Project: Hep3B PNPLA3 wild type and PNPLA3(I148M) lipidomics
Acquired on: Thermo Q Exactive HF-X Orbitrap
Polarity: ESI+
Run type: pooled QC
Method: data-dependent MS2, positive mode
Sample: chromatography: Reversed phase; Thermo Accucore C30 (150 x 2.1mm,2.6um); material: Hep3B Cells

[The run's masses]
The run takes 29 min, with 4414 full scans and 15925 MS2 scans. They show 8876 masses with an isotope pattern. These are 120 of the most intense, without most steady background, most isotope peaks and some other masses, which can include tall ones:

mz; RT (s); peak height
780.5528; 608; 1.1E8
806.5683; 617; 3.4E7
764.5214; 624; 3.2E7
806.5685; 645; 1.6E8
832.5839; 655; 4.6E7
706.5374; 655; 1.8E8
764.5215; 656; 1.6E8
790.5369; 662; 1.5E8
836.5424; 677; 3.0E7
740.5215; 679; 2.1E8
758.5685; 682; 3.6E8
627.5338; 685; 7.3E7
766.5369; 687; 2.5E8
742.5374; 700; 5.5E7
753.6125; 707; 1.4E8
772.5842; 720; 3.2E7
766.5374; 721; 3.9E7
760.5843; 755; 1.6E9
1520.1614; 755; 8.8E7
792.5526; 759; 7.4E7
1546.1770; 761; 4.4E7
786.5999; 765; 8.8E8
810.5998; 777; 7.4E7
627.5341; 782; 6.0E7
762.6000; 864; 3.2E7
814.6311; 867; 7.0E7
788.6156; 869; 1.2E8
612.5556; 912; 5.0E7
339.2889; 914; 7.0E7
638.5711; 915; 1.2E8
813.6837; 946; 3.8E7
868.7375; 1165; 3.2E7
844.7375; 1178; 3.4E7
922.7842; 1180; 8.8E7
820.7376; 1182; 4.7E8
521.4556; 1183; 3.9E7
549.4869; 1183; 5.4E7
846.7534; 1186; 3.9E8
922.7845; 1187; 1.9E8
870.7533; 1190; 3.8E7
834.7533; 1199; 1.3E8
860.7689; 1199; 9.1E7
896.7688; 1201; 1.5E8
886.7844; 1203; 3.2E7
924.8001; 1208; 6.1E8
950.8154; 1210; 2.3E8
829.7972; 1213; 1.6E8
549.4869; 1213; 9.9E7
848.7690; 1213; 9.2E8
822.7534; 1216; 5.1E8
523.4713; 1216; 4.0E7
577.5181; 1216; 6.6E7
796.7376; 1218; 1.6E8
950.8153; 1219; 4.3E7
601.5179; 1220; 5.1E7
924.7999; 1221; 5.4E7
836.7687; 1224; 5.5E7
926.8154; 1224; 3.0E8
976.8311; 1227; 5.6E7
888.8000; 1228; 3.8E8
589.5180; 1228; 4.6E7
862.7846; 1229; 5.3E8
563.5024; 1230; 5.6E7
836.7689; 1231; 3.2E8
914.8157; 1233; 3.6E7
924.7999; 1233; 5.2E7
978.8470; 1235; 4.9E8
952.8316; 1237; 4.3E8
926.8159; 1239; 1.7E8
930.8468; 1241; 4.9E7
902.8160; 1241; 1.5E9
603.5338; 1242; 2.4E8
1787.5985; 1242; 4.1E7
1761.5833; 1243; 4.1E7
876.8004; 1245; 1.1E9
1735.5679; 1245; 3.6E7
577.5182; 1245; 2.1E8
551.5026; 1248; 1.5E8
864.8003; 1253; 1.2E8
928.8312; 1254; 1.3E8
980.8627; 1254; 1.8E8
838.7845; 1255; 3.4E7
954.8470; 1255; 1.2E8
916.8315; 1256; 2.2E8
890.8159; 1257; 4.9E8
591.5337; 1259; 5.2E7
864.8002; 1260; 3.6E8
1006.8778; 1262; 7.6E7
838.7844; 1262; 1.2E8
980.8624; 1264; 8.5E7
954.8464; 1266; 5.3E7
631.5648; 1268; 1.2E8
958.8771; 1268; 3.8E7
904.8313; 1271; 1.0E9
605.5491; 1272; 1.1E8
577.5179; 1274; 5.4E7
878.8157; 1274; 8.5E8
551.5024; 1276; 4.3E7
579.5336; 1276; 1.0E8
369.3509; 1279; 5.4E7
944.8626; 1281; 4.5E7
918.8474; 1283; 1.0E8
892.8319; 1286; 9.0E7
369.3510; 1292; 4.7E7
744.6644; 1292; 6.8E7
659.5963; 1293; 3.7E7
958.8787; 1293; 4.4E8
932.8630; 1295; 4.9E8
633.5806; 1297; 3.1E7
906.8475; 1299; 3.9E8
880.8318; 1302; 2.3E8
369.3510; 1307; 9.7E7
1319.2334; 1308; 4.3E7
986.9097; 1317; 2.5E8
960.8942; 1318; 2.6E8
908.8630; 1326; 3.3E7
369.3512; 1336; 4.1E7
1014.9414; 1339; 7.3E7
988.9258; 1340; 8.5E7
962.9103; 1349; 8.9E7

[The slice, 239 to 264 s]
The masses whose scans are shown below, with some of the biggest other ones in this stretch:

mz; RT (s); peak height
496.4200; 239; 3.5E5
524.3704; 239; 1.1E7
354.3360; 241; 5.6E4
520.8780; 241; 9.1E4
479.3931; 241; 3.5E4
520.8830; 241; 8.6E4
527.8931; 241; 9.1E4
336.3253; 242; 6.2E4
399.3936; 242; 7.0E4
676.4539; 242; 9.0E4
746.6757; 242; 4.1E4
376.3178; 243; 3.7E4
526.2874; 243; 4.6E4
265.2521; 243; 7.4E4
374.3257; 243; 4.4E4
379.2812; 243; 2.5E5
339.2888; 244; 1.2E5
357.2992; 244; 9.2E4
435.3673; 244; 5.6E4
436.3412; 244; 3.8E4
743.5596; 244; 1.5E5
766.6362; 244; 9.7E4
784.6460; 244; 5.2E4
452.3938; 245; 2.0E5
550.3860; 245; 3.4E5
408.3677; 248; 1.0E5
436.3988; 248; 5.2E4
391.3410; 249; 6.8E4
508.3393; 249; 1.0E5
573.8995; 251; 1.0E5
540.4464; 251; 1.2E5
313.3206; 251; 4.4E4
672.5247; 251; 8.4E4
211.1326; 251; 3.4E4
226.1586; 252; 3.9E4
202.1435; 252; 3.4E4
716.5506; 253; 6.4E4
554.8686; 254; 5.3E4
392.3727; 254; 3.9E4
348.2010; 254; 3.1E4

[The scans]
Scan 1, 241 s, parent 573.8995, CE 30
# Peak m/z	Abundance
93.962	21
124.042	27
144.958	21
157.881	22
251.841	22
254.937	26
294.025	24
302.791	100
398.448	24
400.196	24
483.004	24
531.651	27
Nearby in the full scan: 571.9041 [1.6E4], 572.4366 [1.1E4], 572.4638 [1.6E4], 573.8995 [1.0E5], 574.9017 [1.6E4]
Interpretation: Likely inorganic or metal-containing ion.

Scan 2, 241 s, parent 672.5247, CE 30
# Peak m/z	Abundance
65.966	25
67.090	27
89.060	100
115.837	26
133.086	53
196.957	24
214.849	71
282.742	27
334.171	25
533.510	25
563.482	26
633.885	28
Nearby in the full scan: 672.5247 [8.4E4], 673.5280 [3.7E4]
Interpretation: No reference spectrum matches. Formula: undetermined.

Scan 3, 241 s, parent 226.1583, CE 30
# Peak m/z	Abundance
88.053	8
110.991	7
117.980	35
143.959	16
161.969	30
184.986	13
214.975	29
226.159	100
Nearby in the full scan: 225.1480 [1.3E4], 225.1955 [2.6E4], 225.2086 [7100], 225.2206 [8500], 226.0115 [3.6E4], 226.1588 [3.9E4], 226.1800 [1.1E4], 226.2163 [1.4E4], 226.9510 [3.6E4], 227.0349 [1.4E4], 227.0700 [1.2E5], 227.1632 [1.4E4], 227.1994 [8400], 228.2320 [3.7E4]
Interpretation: Likely inorganic or metal-containing ion. The spectrum may be mixed.

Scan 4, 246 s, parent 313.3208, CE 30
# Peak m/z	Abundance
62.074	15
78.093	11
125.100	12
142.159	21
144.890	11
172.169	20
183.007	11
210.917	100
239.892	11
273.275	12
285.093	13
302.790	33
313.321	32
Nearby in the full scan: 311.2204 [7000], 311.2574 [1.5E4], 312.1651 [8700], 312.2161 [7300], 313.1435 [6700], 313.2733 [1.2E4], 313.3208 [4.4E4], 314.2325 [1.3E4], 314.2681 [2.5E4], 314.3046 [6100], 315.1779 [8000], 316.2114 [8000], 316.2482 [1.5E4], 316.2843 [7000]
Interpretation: Tentative composition C19H41N2O+. The call may need more than this one scan. Some main peaks are unassigned, so the spectrum may be mixed.

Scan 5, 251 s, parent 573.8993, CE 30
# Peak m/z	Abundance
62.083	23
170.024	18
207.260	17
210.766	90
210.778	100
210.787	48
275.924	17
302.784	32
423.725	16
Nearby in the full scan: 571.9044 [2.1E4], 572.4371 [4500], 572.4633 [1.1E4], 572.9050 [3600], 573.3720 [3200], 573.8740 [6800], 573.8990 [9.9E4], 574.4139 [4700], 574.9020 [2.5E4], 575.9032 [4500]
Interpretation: Likely inorganic or metal-containing ion.

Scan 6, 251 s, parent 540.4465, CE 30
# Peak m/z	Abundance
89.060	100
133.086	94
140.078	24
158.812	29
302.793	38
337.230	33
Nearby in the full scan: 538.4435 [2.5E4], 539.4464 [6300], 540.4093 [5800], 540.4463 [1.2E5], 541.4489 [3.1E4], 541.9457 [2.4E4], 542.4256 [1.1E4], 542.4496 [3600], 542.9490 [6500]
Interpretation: Tentative composition C28H62NO8+.
Possible structures for C28H58O8 [M+NH4]+ (probability): CCCCCCCCCCCCCCOCCOCCOCCOCCOCCOCCOCCO: 22% | other: 78%

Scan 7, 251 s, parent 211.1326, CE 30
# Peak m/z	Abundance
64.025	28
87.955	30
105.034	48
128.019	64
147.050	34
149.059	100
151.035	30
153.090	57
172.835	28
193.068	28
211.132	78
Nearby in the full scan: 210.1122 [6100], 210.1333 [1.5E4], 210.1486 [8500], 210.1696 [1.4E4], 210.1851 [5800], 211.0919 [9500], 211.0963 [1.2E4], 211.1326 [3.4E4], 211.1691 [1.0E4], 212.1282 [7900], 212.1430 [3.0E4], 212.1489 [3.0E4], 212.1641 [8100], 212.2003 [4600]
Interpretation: Tentative composition C12H19O3+. The spectrum may be mixed.

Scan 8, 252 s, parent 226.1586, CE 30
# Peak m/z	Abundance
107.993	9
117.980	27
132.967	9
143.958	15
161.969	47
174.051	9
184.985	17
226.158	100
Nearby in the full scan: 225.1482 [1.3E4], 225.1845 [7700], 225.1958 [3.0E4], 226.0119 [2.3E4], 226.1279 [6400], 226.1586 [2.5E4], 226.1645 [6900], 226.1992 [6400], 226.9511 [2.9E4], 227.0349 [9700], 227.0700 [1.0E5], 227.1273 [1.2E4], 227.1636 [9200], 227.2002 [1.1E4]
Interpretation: Likely inorganic or metal-containing ion. The spectrum may be mixed.

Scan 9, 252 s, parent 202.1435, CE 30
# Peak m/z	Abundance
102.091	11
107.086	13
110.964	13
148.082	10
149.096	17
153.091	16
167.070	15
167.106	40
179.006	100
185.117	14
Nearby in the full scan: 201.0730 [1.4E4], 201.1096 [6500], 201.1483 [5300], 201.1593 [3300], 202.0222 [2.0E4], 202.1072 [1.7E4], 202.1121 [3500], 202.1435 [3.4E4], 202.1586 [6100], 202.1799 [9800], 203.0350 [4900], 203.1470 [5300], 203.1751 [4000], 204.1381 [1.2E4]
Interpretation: The ion is C10H20NO3+. This scan alone may not settle the call. The spectrum may be mixed.

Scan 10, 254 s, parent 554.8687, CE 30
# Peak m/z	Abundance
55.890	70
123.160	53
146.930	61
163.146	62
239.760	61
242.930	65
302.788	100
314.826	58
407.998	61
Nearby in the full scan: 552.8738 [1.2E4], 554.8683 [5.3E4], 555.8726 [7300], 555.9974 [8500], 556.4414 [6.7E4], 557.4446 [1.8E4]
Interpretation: Likely inorganic or metal-containing ion.

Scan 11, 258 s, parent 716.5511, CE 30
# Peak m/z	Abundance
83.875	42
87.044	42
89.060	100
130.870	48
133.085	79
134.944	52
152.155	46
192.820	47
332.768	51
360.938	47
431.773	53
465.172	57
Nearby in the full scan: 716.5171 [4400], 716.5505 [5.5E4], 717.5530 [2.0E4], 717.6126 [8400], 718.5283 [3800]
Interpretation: Tentative composition C36H78NO12+. The call may need more than this one scan. Some main peaks are unassigned, so the spectrum may be mixed.

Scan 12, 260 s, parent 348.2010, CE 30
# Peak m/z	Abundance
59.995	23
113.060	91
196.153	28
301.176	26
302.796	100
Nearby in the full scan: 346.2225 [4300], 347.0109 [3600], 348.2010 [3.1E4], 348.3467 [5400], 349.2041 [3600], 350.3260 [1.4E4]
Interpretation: Tentative composition C16H30NO7+. Some main peaks are unassigned, so the spectrum may be mixed.

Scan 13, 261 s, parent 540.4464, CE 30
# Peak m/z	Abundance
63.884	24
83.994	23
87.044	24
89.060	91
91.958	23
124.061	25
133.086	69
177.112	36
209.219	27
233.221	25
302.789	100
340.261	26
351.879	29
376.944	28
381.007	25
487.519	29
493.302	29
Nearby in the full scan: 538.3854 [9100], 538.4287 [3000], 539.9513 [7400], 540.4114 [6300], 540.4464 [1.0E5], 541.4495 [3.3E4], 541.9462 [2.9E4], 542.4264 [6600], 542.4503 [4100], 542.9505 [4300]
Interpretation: Tentative composition C28H62NO8+. The call may need more than this one scan. Some main peaks are unassigned, so the spectrum may be mixed.

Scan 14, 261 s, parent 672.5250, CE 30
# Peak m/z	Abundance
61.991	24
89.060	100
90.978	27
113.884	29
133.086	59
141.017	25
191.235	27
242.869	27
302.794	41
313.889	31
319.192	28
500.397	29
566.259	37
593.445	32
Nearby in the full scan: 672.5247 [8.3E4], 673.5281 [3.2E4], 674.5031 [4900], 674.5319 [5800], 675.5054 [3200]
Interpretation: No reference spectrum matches. Formula: undetermined.

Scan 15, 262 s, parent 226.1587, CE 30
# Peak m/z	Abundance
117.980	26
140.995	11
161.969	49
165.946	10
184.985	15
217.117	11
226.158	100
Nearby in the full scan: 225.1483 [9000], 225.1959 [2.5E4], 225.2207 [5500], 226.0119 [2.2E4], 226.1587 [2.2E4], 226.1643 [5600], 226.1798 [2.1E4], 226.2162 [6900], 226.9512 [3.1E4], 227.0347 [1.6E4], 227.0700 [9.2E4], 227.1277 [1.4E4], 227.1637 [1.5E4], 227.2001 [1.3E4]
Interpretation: Likely inorganic or metal-containing ion. The spectrum may be mixed.

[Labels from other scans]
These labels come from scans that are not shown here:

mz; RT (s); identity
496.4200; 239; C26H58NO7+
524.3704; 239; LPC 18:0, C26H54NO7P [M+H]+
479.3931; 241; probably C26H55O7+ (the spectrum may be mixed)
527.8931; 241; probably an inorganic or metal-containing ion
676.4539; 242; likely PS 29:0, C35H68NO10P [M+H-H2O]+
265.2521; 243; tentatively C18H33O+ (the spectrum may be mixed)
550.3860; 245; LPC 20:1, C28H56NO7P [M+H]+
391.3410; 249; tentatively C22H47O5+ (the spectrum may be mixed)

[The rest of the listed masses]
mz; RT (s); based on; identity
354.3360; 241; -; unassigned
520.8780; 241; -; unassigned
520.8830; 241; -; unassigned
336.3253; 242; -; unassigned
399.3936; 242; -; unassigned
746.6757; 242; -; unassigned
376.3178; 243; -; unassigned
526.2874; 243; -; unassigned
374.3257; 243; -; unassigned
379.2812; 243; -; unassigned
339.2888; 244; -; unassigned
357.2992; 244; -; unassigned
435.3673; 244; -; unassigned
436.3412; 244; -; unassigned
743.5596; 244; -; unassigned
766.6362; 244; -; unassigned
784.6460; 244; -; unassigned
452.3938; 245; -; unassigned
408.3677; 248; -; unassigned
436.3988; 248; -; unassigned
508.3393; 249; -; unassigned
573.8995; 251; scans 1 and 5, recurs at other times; probably an inorganic or metal-containing ion (perhaps background, or a peak's tail)
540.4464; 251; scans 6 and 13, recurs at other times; tentatively C28H62NO8+ (perhaps background, or a peak's tail)
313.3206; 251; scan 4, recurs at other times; tentatively C19H41N2O+ (the spectrum may be mixed) (perhaps background, or a peak's tail)
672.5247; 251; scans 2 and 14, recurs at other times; unassigned (perhaps background, or a peak's tail)
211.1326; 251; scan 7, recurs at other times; tentatively C12H19O3+ (the spectrum may be mixed) (perhaps background, or a peak's tail)
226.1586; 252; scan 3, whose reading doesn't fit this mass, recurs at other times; unassigned (perhaps background, or a peak's tail)
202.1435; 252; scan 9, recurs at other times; probably C10H20NO3+ (the spectrum may be mixed) (perhaps background, or a peak's tail)
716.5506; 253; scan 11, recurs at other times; tentatively C36H78NO12+ (the spectrum may be mixed) (perhaps background, or a peak's tail)
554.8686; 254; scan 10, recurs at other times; probably an inorganic or metal-containing ion (perhaps background, or a peak's tail)
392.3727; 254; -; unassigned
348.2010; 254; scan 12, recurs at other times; tentatively C16H30NO7+ (the spectrum may be mixed) (perhaps background, or a peak's tail)